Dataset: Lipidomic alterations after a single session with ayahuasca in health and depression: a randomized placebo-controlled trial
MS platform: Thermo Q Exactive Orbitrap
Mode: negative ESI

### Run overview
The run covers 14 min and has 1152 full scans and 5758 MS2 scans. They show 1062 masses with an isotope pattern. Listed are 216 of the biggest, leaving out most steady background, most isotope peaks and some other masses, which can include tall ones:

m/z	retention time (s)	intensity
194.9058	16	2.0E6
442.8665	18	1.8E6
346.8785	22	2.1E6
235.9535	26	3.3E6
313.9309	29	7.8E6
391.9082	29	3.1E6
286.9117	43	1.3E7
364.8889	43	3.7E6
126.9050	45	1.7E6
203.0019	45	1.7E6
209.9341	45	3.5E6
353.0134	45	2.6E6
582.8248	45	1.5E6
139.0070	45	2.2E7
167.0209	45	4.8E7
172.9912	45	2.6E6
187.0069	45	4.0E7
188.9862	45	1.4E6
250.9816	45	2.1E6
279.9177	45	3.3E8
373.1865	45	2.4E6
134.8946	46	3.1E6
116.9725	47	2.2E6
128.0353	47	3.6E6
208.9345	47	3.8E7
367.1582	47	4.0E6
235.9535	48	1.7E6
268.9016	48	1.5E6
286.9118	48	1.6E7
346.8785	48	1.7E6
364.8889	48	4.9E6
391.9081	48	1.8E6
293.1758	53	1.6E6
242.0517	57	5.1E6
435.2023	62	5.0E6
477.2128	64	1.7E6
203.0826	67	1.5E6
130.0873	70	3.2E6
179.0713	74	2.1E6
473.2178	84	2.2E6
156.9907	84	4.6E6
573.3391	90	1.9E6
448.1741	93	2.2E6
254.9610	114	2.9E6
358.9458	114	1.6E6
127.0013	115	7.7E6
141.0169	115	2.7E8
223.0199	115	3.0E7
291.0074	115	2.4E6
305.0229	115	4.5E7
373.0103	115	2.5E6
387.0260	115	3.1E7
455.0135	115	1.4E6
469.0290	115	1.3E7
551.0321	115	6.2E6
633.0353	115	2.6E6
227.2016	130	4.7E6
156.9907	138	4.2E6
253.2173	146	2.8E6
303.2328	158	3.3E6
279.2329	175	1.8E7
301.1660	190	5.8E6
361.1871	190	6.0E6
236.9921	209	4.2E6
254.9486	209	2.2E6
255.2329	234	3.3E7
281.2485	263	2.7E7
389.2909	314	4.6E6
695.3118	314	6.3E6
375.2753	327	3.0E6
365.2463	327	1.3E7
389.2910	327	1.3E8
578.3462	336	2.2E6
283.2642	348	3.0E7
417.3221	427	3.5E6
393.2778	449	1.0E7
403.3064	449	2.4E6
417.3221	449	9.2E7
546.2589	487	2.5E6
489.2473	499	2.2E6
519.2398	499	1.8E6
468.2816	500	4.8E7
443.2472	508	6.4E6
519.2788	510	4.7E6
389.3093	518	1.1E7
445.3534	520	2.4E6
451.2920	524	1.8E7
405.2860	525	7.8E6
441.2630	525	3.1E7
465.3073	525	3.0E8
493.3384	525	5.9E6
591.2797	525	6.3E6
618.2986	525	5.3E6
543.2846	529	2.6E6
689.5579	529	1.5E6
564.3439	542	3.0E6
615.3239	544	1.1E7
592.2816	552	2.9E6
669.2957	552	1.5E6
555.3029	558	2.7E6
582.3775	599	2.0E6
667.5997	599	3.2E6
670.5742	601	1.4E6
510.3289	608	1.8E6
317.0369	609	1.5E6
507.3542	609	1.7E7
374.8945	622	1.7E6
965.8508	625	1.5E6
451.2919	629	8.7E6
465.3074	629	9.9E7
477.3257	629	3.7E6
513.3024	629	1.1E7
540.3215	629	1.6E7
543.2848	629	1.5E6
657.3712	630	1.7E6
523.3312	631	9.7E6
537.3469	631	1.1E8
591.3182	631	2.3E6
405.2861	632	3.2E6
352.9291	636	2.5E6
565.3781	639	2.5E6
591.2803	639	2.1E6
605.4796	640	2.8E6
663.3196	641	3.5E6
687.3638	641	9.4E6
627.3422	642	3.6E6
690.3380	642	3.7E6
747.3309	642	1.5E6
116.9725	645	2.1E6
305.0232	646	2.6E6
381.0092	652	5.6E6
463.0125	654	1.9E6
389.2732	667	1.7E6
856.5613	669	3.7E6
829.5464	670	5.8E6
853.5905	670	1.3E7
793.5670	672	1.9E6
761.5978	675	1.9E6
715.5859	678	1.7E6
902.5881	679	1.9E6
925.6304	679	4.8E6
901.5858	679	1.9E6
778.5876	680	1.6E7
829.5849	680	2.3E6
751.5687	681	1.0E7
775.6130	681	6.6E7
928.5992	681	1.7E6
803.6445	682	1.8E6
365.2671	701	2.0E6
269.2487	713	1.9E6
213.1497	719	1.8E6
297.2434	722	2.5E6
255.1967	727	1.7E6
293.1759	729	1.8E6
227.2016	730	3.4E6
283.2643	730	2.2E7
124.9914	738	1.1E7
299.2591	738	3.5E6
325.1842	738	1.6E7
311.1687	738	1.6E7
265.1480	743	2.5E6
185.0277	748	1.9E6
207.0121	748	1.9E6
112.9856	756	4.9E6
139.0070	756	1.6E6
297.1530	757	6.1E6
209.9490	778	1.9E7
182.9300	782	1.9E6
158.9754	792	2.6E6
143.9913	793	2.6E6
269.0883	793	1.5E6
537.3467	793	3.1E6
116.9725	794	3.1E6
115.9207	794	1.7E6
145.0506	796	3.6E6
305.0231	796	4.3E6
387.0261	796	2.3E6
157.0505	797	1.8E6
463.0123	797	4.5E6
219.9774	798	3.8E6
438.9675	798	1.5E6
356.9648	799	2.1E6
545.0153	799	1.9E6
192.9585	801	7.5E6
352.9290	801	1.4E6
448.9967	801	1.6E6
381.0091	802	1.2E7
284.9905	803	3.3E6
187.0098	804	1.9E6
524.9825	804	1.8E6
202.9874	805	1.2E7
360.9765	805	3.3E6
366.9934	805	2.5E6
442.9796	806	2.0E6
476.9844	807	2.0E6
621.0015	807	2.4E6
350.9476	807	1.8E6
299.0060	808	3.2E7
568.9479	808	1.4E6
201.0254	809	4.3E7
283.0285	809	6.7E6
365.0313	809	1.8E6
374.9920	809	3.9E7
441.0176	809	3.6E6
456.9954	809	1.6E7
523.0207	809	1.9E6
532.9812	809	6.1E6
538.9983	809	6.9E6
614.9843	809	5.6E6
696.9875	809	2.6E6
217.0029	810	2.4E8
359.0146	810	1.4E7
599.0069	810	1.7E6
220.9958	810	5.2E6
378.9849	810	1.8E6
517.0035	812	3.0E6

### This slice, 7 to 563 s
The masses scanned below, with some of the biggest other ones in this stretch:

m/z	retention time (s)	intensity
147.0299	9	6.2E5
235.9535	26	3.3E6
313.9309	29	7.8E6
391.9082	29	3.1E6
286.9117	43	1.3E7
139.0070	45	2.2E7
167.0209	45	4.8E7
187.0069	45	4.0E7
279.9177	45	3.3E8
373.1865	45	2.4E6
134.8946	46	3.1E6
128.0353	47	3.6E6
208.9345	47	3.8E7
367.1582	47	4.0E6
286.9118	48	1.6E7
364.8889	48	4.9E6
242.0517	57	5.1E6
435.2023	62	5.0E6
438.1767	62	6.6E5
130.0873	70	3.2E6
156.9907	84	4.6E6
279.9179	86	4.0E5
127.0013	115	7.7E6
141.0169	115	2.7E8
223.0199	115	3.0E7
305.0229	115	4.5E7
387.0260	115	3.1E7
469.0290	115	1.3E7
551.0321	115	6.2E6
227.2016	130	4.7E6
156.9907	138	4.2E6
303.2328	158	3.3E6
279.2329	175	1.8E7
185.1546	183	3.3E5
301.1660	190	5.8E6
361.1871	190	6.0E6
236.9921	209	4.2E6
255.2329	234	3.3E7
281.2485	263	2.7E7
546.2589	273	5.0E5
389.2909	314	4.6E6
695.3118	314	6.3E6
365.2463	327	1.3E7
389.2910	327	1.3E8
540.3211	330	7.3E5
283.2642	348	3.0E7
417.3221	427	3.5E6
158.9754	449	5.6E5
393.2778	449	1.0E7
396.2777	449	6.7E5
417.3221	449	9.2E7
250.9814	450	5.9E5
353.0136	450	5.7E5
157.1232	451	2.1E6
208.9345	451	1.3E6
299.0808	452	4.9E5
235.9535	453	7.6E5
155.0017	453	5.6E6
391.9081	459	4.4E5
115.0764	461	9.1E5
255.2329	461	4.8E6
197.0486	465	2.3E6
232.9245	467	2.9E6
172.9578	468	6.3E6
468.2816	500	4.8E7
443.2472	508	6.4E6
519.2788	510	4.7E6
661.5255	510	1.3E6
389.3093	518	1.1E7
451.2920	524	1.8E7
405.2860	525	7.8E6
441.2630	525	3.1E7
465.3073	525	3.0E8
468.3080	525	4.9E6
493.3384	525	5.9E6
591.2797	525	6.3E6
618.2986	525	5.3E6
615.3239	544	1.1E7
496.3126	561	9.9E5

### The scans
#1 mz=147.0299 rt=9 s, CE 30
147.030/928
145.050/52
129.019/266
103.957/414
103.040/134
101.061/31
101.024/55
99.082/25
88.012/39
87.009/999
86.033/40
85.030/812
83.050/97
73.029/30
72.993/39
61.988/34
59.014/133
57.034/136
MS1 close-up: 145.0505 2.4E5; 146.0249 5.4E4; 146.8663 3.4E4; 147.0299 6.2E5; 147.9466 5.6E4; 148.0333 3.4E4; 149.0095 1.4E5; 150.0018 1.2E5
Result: Level 2: Citramalic acid | C5H8O5 | [M-H]- | OC(=O)CC(C)(O)C(=O)O.
Assigned peaks:
  57.034 C3H5O- (loss of C2H2O4)
  59.014 C2H3O2- acetate or sugar cross-ring ion
  85.030 C4H5O2- (loss of CH2O3)
  87.009 C3H3O3- (loss of C2H4O2)
  101.024 C4H5O3- (loss of CH2O2)
  103.040 C4H7O3- (loss of CO2)
  129.019 C5H5O4- (loss of H2O)
  147.030 precursor

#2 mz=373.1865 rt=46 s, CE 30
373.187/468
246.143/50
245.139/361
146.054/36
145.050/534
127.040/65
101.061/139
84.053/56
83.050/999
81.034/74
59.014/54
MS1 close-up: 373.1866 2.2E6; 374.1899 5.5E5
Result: Ion C18H29O8-, likely [M-H]- of C18H30O8; structure open. Confidence 0.98.
Assigned peaks:
  59.014 C2H3O2-
  81.034 C5H5O-
  83.050 C5H7O-
  101.061 C5H9O2-
  127.040 C6H7O3-
  145.050 C6H9O4-
  245.139 C12H21O5-
  373.187 precursor

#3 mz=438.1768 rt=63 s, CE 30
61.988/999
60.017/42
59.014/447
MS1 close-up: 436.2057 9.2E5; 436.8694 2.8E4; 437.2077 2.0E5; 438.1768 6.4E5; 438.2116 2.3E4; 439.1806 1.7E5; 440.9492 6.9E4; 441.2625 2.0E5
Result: The ion is best explained as C21H28NO9-.
Assigned peaks:
  59.014 C2H3O2-

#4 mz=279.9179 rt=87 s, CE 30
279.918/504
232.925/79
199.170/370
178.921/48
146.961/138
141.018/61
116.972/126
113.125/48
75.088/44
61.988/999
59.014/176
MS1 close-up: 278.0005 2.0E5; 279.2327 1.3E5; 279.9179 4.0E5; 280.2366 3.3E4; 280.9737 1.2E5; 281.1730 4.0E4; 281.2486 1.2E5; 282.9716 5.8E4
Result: Best ion formula, uncertain: C2F6NO4S2-. Confidence 0.66.

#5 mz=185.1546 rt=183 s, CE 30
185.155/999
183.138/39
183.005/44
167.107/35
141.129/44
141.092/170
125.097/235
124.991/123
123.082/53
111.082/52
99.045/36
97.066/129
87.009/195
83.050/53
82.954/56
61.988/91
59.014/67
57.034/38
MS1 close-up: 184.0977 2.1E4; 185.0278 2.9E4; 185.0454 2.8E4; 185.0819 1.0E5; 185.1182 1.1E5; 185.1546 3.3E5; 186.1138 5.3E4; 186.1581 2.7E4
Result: Ion formula C11H21O2-; adduct and structure open. Confidence 0.99.
Assigned peaks:
  57.034 C3H5O-
  59.014 C2H3O2-
  83.050 C5H7O-
  97.066 C6H9O- (loss of C5H12O)
  99.045 C5H7O2- (loss of C6H14)
  111.082 C7H11O- (loss of C4H10O)
  123.082 C8H11O-
  125.097 C8H13O- (loss of C3H8O)
  141.092 C8H13O2- (loss of C3H8)
  141.129 C9H17O- (loss of C2H4O)
  185.155 precursor

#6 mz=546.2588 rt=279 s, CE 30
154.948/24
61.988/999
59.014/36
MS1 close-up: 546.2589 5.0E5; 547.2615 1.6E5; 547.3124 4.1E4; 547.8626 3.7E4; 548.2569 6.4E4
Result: Candidate ion formulas, none certain: C22H44NO12S-, score 0.21.

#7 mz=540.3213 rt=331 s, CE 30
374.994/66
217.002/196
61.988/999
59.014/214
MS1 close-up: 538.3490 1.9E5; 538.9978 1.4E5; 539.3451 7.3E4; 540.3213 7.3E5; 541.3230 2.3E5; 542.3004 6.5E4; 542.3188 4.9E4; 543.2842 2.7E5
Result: Precursor ion composition C25H50NO9S-; no structure assigned.
Assigned peaks:
  59.014 C2H3O2-
  217.002 C4H9O8S-

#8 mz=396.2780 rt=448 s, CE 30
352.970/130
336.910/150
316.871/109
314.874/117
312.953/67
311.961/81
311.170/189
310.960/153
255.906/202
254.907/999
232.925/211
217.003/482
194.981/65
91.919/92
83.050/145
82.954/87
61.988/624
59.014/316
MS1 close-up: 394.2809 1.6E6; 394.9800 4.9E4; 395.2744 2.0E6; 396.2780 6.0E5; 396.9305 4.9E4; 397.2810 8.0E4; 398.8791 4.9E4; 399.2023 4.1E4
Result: Low-mass fragments fit 83.050 C5H7O-, 59.014 C2H3O2-.

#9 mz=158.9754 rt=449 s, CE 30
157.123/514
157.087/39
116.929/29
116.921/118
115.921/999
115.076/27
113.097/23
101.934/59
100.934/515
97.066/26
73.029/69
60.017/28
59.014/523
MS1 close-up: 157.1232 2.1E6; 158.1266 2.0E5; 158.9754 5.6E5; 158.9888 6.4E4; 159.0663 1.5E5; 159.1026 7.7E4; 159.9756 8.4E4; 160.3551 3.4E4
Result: Likely inorganic or metal-containing ion. Confidence 0.80.

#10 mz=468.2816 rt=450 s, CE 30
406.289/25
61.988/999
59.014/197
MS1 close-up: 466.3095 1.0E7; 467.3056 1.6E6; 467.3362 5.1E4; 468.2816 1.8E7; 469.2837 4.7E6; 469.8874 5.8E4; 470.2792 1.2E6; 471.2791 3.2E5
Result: Candidate ion formulas, none certain: C21H42NO10-, score 0.85. Low-mass fragments fit 59.014 C2H3O2-.

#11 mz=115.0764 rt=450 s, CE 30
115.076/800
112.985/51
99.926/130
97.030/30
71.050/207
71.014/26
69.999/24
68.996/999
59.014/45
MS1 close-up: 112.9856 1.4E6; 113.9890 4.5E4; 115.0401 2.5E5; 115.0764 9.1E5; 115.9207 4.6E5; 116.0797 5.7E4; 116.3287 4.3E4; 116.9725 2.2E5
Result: Ion C6H11O2-, likely [M-H]- of C6H12O2; structure open. Some main peaks are unassigned, so the spectrum may be mixed.

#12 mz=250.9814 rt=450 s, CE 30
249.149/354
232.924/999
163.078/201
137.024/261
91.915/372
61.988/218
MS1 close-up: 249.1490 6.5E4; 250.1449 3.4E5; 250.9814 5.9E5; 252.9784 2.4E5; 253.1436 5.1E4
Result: Likely inorganic or metal-containing ion. Confidence 0.80.

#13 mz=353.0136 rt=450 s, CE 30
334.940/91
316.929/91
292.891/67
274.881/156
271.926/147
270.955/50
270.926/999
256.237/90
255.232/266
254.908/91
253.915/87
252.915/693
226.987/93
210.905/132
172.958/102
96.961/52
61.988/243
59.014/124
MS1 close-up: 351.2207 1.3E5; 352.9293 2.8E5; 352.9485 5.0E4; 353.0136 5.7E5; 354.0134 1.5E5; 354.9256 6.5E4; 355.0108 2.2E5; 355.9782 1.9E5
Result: Likely inorganic or metal-containing ion. Confidence 0.80.

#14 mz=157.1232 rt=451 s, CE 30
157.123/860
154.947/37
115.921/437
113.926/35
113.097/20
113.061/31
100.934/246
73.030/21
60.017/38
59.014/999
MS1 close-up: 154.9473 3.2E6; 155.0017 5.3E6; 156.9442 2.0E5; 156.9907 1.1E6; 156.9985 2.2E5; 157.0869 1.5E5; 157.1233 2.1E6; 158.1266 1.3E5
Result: Ion C9H17O2-, likely [M-H]- of C9H18O2; structure open. Confidence 0.74.
Assigned peaks:
  59.014 C2H3O2- (loss of C7H14)
  157.123 precursor

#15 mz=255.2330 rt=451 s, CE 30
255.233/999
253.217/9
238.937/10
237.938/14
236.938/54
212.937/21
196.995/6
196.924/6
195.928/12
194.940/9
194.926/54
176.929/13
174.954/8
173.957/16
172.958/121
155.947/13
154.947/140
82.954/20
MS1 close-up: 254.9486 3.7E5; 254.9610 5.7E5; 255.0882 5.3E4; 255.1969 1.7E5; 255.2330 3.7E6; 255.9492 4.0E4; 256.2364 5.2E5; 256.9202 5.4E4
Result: Ion formula C16H31O2-; adduct and structure open.

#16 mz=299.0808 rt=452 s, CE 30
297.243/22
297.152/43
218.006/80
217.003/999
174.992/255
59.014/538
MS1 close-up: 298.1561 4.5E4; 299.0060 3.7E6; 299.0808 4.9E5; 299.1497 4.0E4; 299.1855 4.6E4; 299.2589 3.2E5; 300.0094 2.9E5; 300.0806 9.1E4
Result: Candidate ion formulas, none certain: C10H19O8S-, score 0.88. Under C10H19O8S-: fragments: 217.003 C4H9O8S-, 174.992 C2H7O7S-, 59.014 C2H3O2-. The spectrum may be mixed.

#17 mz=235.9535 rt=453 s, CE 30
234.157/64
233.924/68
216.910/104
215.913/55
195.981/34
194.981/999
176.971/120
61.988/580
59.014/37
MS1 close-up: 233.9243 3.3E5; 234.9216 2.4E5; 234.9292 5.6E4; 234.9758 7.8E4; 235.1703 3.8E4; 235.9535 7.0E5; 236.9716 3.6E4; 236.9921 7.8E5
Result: Likely inorganic or metal-containing ion. Confidence 0.80.

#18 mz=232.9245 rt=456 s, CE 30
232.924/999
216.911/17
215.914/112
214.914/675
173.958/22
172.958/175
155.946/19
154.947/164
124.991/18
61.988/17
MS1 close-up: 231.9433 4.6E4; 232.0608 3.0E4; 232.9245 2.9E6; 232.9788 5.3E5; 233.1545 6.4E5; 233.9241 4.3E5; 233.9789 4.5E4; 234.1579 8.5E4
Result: Likely inorganic or metal-containing ion. Confidence 0.80.

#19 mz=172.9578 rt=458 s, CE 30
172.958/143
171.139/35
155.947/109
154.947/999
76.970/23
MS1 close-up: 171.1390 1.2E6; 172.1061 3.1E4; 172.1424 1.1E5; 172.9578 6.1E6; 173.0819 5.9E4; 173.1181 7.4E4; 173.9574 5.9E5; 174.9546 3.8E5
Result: Candidate ion formulas, none certain: C5H2ClN2OS-, score 0.43. Losses from the precursor: H2O to 154.947.

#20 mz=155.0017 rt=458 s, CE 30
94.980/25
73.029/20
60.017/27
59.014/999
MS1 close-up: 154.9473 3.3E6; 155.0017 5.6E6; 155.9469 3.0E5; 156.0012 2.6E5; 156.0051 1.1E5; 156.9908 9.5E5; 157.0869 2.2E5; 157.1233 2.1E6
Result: Candidate ion formulas, none certain: C3H7O5S-, score 0.76; C5H4N2O2P-, score 0.09. The first would be C3H8O5S as [M-H]-. Low-mass fragments fit 59.014 C2H3O2-.

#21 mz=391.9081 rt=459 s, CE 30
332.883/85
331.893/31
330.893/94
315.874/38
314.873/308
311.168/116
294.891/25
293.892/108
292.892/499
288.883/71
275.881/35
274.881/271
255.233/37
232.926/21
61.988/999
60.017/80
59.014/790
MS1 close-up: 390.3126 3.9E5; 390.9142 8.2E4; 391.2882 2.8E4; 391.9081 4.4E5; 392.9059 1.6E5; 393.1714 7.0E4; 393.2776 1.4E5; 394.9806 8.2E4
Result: Likely inorganic or metal-containing ion. Confidence 0.80.

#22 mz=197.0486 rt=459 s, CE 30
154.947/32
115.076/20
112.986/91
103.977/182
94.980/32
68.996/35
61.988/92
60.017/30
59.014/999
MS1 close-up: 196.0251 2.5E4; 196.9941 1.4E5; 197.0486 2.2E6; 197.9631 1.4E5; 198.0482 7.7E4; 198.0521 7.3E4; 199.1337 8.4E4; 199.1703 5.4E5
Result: Candidate ion formulas, none certain: C6H13O5S-, score 0.66. The first would be C6H14O5S as [M-H]-. Low-mass fragments fit 59.014 C2H3O2-.

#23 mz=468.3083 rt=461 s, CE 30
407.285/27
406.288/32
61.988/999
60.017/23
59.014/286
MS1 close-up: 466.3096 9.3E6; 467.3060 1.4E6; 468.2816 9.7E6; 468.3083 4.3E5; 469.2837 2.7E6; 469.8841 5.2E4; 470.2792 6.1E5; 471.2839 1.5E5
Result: Candidate ion formulas, none certain: C24H42N3O6-, score 0.60; C22H47NO7P-, score 0.13. Low-mass fragments fit 59.014 C2H3O2-. The spectrum may be mixed.

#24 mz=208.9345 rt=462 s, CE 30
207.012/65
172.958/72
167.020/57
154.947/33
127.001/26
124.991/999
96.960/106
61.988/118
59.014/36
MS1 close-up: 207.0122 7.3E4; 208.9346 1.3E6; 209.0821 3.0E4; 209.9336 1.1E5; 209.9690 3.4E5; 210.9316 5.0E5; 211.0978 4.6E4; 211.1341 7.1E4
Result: Candidate ion formulas, none certain: C5H3Cl2N2OS-, score 0.22.

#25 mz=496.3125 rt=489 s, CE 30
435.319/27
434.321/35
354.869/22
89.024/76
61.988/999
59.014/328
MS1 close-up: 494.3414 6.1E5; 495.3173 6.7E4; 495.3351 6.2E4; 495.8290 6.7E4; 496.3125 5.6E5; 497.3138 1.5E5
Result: Formula only (level 4): ion C23H46NO10-; adduct uncertain.
Assigned peaks:
  59.014 C2H3O2-
  89.024 C3H5O3-

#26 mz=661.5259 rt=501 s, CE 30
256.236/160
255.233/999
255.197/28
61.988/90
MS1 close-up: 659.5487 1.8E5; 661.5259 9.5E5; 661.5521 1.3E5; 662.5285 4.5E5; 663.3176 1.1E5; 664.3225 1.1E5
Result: Level 4: C37H73O9-.
Assigned peaks:
  255.233 C16H31O2-

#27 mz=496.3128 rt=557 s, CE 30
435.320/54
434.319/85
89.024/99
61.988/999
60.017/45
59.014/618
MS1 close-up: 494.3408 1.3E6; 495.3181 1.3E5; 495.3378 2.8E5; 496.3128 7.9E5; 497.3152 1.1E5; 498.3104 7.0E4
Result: Precursor ion composition C23H46NO10-; no structure assigned.
Assigned peaks:
  59.014 C2H3O2-
  89.024 C3H5O3-

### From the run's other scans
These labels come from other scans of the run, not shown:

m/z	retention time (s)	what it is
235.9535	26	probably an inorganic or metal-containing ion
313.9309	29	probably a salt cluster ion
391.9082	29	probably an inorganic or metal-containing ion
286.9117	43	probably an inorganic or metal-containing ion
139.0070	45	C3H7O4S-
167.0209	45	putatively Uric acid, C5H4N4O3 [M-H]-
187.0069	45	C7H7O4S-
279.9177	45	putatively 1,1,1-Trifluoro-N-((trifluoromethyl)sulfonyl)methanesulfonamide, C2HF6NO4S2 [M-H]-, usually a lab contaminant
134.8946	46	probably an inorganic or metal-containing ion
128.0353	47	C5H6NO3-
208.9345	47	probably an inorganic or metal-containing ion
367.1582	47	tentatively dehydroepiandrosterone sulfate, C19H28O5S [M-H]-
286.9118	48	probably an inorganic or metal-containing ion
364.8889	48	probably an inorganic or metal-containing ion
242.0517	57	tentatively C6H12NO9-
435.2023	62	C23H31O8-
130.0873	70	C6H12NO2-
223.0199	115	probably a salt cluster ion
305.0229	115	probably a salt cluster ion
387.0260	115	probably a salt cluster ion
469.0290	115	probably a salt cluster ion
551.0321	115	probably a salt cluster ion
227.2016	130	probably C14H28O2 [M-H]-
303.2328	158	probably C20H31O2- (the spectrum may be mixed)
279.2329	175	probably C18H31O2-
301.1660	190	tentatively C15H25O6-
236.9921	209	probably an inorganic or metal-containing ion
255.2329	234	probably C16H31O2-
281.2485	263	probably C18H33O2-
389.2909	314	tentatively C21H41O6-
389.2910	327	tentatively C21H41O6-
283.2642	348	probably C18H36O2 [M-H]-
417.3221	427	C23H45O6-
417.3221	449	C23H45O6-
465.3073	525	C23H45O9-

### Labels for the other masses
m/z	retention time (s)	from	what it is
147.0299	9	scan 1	putatively Citramalic acid, C5H8O5 [M-H]-
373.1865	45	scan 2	probably C18H30O8 [M-H]-
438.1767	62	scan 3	C21H28NO9-
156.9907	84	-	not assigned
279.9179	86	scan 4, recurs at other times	tentatively C2F6NO4S2- (perhaps background, or a peak's tail)
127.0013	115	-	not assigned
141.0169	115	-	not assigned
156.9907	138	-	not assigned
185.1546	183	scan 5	C11H21O2-
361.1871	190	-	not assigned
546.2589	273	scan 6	not assigned
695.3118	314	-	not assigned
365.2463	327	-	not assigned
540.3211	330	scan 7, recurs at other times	C25H50NO9S- (perhaps background, or a peak's tail)
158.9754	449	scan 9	probably an inorganic or metal-containing ion
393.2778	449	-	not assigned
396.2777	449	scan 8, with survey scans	probably an isotope peak of 393.2778
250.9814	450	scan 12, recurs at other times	probably an inorganic or metal-containing ion (perhaps background, or a peak's tail)
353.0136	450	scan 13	probably an inorganic or metal-containing ion
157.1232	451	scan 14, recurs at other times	probably C9H18O2 [M-H]- (perhaps background, or a peak's tail)
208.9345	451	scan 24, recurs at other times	not assigned (perhaps background, or a peak's tail)
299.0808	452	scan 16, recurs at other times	not assigned (perhaps background, or a peak's tail)
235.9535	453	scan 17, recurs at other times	probably an inorganic or metal-containing ion (perhaps background, or a peak's tail)
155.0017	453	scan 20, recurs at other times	not assigned (perhaps background, or a peak's tail)
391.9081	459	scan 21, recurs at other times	probably an inorganic or metal-containing ion (perhaps background, or a peak's tail)
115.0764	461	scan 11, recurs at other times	probably C6H12O2 [M-H]- (the spectrum may be mixed) (perhaps background, or a peak's tail)
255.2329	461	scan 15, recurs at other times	probably C16H31O2- (perhaps background, or a peak's tail)
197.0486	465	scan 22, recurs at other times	not assigned (perhaps background, or a peak's tail)
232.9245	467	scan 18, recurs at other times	probably an inorganic or metal-containing ion (perhaps background, or a peak's tail)
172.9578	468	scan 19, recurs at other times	not assigned (perhaps background, or a peak's tail)
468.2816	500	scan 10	not assigned
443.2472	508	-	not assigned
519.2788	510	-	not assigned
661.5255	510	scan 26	C37H73O9-
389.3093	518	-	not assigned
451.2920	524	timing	probably [M+HCOO]- of the molecule that gives 465.3073 (C21H42O7)
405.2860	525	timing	probably [M-H]- of the molecule that gives 465.3073 (C21H42O7)
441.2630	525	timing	probably [M+Cl]- of the molecule that gives 465.3073 (C21H42O7)
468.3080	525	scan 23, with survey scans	probably an isotope peak of 465.3073
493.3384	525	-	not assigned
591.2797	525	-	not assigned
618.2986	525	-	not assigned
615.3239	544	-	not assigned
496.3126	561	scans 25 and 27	C23H46NO10-

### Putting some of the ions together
- At 525 s, 4 masses probably come from one molecule, C21H42O7: 465.3073 [M+CH3COO]-, 405.2860 [M-H]-, 451.2920 [M+HCOO]- and 441.2630 [M+Cl]-.